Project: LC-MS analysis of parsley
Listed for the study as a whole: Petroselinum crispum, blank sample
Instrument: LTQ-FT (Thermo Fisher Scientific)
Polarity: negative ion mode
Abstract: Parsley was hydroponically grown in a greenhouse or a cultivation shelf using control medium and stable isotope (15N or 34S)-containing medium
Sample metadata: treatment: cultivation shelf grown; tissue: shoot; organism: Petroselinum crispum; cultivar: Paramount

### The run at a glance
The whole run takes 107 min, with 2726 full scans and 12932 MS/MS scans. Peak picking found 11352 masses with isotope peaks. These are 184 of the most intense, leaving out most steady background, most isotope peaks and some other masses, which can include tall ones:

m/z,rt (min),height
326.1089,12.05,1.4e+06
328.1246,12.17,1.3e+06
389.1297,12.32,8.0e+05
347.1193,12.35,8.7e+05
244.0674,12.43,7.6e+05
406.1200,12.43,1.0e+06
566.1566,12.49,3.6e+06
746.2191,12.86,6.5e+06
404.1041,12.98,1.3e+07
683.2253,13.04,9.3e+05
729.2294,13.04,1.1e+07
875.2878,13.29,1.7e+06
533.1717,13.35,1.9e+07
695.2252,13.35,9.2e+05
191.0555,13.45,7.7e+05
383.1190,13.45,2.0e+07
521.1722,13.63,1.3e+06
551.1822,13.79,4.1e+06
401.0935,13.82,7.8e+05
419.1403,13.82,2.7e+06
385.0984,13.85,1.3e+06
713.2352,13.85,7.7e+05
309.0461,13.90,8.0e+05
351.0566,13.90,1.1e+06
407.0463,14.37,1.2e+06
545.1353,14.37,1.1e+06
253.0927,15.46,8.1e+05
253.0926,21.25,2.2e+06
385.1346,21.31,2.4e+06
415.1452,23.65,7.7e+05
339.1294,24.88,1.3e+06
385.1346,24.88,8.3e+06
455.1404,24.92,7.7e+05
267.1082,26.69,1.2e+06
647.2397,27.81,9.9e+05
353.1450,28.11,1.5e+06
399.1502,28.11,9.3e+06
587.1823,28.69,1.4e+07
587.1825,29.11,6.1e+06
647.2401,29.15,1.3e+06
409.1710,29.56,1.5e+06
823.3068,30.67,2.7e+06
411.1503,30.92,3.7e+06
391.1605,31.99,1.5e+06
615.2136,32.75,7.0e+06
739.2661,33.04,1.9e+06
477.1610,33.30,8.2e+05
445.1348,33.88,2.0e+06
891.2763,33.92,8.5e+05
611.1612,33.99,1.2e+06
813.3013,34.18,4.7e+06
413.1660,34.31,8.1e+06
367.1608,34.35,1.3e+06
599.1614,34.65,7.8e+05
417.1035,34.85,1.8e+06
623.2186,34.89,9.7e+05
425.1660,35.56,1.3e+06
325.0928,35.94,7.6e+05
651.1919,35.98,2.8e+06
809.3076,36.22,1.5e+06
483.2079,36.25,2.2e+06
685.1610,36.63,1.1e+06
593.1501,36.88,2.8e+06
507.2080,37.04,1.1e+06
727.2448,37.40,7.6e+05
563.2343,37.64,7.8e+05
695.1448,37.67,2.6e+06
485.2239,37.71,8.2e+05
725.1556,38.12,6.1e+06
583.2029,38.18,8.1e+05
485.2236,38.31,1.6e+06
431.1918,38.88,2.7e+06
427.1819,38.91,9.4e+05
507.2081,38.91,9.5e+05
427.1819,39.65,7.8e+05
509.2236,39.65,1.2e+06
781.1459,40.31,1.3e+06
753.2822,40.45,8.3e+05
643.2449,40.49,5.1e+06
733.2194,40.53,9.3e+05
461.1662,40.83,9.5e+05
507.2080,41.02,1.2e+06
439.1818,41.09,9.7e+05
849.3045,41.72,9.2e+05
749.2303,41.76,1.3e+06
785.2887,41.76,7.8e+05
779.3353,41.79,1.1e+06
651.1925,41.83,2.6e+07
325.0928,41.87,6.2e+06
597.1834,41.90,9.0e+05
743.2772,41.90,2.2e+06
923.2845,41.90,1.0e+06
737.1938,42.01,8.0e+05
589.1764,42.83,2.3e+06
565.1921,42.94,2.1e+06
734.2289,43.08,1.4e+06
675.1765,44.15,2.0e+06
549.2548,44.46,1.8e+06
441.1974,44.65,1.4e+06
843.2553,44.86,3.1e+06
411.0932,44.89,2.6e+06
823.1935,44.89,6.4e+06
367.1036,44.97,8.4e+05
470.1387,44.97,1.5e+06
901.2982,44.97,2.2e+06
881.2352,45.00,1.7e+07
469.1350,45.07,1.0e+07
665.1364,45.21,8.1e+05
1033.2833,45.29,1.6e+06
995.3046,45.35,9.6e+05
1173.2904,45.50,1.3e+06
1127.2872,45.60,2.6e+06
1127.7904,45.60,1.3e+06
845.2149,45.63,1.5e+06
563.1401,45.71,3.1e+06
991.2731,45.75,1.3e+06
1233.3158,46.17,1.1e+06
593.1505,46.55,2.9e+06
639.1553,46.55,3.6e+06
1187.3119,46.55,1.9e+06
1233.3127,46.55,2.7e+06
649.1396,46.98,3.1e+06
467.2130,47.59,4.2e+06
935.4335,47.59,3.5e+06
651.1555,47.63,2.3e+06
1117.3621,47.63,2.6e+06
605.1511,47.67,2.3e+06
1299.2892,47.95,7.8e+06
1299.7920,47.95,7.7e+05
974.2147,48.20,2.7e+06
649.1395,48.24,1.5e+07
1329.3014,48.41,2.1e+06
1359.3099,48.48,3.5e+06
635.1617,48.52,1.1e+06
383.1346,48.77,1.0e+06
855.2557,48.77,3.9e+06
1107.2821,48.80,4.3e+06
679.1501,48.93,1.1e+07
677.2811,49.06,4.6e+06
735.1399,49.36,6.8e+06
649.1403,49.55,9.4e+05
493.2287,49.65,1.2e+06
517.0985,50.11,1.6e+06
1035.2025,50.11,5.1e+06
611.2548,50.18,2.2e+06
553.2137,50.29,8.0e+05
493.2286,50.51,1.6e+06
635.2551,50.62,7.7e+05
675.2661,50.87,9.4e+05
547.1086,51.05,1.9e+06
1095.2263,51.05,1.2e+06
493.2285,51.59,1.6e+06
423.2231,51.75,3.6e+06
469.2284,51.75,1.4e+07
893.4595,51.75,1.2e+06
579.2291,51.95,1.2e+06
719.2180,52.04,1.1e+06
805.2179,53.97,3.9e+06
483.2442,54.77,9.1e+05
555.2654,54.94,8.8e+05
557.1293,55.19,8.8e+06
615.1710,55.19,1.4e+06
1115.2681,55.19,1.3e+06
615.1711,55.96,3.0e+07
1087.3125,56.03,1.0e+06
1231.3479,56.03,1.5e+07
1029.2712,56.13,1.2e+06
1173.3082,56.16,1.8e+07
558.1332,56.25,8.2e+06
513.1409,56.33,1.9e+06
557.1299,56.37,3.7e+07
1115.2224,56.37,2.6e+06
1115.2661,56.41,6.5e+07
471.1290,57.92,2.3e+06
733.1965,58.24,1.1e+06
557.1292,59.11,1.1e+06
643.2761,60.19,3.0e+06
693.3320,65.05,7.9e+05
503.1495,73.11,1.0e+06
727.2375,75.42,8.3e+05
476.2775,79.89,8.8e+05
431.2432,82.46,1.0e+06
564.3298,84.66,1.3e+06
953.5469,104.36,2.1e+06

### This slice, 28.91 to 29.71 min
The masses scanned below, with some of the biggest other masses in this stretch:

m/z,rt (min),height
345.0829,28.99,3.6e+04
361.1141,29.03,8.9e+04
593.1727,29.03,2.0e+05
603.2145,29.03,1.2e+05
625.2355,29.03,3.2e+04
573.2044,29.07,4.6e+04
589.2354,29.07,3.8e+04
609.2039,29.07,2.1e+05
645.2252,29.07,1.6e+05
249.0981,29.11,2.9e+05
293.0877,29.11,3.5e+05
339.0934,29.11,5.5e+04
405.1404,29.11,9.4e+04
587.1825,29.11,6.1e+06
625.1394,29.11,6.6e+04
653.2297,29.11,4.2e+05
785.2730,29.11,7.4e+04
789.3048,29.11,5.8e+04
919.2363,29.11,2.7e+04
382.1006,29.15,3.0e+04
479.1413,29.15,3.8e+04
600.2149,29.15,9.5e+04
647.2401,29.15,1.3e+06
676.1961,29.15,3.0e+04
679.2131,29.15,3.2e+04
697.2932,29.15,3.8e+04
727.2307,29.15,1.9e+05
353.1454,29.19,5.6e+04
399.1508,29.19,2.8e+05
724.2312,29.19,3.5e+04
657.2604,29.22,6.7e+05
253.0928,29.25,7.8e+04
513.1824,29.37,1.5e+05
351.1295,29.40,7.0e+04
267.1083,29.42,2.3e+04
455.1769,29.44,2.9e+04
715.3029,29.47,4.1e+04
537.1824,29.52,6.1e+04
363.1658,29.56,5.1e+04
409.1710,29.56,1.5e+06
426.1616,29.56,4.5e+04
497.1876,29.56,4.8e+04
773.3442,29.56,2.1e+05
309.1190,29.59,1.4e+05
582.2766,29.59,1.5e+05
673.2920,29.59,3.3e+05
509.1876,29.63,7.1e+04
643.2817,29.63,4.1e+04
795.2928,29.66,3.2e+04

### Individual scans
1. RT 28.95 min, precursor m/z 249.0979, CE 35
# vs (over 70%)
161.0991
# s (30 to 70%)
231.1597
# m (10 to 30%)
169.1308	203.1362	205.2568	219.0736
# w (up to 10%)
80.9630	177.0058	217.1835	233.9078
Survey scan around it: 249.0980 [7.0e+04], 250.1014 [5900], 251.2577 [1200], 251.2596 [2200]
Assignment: Ion formula probably C10H17O7-. Another ion of the same compound would help confirm this. Some main peaks are unassigned, so the spectrum may be mixed.

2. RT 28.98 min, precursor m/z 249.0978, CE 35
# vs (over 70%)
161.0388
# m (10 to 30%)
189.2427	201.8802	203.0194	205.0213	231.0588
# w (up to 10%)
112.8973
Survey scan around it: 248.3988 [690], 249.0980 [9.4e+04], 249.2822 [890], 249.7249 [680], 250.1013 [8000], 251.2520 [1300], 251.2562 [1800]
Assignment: Ion formula probably C10H17O7-. Another ion of the same compound would help confirm this. Some main peaks are unassigned, so the spectrum may be mixed.

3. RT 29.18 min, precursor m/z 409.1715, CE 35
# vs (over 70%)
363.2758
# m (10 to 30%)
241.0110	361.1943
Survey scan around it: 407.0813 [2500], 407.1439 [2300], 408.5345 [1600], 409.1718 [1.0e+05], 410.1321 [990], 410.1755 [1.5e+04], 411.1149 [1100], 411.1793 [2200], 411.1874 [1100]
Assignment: Ion formula probably C17H29O11-. This scan alone may not settle the call. Some main peaks are unassigned, so the spectrum may be mixed.

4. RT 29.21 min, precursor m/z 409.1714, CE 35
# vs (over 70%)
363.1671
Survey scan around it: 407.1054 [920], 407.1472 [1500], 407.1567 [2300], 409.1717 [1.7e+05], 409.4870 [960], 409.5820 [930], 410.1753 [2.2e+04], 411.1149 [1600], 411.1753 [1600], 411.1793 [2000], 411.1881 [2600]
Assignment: Ion formula probably C17H29O11-.
Peak assignments: m/z 363.1671 C16H27O9- (CH2O2 lost)

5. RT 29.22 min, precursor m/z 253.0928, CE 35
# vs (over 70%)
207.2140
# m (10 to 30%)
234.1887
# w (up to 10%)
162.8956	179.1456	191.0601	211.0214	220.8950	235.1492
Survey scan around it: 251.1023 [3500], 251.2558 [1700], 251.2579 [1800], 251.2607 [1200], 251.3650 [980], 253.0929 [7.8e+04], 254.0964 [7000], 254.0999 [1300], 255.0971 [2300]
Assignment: Ion formula probably C9H17O8-. Some main peaks are unassigned, so the spectrum may be mixed.

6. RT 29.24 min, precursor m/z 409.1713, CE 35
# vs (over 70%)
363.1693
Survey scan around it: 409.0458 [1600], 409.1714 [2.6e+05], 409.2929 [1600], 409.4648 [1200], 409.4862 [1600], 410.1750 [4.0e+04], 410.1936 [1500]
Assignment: Ion formula probably C17H29O11-. This scan alone may not settle the call.

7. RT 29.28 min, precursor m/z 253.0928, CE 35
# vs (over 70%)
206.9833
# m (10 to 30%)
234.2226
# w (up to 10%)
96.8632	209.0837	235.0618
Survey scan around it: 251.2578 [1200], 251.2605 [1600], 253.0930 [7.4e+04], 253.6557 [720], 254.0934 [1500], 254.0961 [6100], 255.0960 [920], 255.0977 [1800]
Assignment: Ion formula probably C9H17O8-. Some main peaks are unassigned, so the spectrum may be mixed.

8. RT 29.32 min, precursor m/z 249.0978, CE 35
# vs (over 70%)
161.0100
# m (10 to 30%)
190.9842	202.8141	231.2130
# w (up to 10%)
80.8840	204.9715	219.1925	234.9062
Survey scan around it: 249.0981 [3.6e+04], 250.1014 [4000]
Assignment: Ion formula probably C10H17O7-.
Peak assignments: m/z 161.0100 C5H5O6- (C5H12O lost)
Structure candidates for C8H14O5 [M+CH3COO]-, most likely first: CCOC(=O)CC(O)C(=O)OCC: 0.19; something else: 0.81

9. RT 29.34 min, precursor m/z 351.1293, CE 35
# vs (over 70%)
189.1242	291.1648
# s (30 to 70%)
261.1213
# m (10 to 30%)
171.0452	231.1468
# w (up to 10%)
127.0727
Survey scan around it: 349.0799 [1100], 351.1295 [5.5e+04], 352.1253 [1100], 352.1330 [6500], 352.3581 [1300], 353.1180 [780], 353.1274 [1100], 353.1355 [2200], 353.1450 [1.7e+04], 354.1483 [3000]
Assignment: Ion formula probably C14H23O10-. This scan alone may not settle the call. Some main peaks are unassigned, so the spectrum may be mixed.

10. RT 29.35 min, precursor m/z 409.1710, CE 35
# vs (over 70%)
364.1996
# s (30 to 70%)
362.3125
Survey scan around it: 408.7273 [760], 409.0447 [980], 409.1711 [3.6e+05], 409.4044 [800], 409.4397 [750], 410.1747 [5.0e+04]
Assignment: Ion formula probably C17H29O11-. This scan alone may not settle the call. Some main peaks are unassigned, so the spectrum may be mixed.

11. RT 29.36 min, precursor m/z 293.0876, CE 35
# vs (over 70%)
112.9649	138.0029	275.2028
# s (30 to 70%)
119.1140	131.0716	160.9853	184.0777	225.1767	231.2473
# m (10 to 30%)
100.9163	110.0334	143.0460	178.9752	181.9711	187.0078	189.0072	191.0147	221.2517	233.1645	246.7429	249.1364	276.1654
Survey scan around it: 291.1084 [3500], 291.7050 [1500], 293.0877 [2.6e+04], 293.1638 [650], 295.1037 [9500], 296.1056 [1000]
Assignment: No formula scored well. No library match.

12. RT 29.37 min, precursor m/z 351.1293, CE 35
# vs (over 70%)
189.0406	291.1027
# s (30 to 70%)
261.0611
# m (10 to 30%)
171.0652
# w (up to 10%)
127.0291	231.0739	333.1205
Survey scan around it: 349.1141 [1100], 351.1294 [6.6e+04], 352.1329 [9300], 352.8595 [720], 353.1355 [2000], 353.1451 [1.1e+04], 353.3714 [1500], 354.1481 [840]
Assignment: Ion formula probably C14H23O10-.
Peak assignments: m/z 189.0406 C7H9O6-; m/z 261.0611 C10H13O8- (C4H10O2 lost)

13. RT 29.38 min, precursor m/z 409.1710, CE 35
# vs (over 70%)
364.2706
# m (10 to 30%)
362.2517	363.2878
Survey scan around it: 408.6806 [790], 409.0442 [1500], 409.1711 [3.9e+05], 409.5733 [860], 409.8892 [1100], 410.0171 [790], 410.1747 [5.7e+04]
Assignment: Ion formula probably C17H29O11-. This scan alone may not settle the call. Some main peaks are unassigned, so the spectrum may be mixed.

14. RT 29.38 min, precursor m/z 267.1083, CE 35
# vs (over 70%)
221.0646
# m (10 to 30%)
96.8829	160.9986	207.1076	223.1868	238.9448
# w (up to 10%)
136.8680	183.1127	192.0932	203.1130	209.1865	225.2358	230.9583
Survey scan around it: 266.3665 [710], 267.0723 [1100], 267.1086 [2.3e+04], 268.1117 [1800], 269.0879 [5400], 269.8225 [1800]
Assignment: Ion formula probably C10H19O8-. Another ion of the same compound would help confirm this.

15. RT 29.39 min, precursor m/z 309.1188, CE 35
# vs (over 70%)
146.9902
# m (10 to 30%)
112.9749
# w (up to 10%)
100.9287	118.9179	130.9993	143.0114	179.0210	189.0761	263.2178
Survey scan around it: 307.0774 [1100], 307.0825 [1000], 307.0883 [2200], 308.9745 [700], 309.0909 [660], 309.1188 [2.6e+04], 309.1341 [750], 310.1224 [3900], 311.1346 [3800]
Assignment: Ion formula probably C12H21O9-. Another ion of the same compound would help confirm this. Some main peaks are unassigned, so the spectrum may be mixed.

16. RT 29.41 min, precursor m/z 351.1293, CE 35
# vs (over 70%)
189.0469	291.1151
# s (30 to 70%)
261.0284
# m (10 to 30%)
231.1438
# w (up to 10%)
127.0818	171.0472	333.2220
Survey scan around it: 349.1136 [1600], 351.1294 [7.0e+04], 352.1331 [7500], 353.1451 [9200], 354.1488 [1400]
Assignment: Ion formula probably C14H23O10-. This scan alone may not settle the call. Some main peaks are unassigned, so the spectrum may be mixed.

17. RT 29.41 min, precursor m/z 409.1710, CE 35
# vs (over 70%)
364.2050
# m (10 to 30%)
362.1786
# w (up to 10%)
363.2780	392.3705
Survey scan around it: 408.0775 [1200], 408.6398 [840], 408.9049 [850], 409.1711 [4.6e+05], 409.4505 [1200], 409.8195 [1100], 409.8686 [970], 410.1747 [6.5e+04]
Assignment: Ion formula C17H29O11-; adduct and structure open. Another ion of the same compound would help confirm this. Some main peaks are unassigned, so the spectrum may be mixed.

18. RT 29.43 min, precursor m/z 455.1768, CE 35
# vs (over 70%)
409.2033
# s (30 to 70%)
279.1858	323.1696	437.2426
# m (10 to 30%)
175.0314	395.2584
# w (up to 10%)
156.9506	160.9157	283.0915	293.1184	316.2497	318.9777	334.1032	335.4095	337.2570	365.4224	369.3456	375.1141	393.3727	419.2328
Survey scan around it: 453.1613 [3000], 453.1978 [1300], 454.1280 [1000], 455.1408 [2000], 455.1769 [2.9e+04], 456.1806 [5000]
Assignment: Ion formula probably C18H31O13-. This scan alone may not settle the call. Some main peaks are unassigned, so the spectrum may be mixed.

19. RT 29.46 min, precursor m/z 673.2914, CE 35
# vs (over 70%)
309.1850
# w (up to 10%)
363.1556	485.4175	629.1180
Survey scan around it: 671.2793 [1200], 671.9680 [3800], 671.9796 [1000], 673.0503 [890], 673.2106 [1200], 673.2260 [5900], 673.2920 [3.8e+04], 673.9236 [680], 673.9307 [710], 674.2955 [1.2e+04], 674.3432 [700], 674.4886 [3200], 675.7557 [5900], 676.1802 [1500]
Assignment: No formula scored well. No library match.

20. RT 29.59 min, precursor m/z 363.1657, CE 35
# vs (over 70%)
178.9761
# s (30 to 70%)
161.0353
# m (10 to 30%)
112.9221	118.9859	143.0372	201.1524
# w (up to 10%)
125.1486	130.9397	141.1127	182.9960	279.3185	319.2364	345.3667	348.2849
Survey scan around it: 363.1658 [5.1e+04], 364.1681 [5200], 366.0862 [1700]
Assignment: This mass peaks at the same time as that of scan 3, and together they fit one molecule, C16H28O9, as [M+HCOO]- there and [M-H]- here. The ion is then C16H27O9-.

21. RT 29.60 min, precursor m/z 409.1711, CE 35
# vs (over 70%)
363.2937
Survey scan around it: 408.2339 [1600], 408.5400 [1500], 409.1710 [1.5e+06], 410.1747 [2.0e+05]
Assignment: Ion formula probably C17H29O11-. This scan alone may not settle the call. Some main peaks are unassigned, so the spectrum may be mixed.

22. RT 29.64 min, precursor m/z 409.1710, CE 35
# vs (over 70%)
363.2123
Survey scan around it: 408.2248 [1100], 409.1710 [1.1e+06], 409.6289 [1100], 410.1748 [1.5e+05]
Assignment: Ion formula probably C17H29O11-. This scan alone may not settle the call. Some main peaks are unassigned, so the spectrum may be mixed.

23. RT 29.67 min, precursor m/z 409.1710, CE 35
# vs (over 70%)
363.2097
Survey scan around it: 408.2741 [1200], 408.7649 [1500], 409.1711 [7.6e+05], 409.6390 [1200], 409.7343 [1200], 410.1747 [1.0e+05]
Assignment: Ion formula probably C17H29O11-. This scan alone may not settle the call. Some main peaks are unassigned, so the spectrum may be mixed.

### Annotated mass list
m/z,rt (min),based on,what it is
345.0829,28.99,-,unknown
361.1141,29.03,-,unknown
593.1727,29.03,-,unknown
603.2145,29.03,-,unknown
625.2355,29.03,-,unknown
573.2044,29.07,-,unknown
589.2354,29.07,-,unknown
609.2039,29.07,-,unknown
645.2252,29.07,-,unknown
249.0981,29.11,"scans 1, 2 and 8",tentatively C10H17O7- (the spectrum may be mixed)
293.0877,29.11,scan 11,unknown
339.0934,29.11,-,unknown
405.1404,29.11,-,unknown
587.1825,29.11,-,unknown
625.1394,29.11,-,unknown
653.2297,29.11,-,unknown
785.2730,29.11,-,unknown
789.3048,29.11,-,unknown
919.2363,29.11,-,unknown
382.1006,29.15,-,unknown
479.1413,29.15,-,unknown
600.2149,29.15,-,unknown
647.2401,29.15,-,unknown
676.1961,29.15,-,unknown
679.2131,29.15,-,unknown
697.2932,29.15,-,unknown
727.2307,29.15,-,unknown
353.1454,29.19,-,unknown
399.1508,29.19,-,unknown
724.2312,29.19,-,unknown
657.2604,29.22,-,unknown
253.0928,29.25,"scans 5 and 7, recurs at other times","tentatively C9H17O8- (the spectrum may be mixed) (perhaps background, or a peak's tail)"
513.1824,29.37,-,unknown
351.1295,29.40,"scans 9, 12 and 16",tentatively C14H23O10- (the spectrum may be mixed)
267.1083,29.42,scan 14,tentatively C10H19O8-
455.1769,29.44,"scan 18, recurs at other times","tentatively C18H31O13- (the spectrum may be mixed) (perhaps background, or a peak's tail)"
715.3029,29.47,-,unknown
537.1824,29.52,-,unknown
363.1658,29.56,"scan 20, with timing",probably [M-H]- of the molecule that gives 409.1710 (tentatively C16H28O9)
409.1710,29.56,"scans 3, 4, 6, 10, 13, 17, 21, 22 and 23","tentatively C17H29O11- (the spectrum may be mixed), which with 363.1658 and 426.1616 fits [M+HCOO]- of C16H28O9"
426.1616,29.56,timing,probably [M+NO3]- of the molecule that gives 409.1710 (tentatively C16H28O9)
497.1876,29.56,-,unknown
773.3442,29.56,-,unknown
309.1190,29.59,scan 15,tentatively C12H21O9- (the spectrum may be mixed)
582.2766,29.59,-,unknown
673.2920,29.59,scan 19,unknown
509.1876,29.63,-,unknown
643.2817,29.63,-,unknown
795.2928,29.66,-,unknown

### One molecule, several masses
- At 29.56 min, 3 masses probably come from one molecule, C16H28O9: 409.1710 [M+HCOO]-, 363.1658 [M-H]- and 426.1616 [M+NO3]-.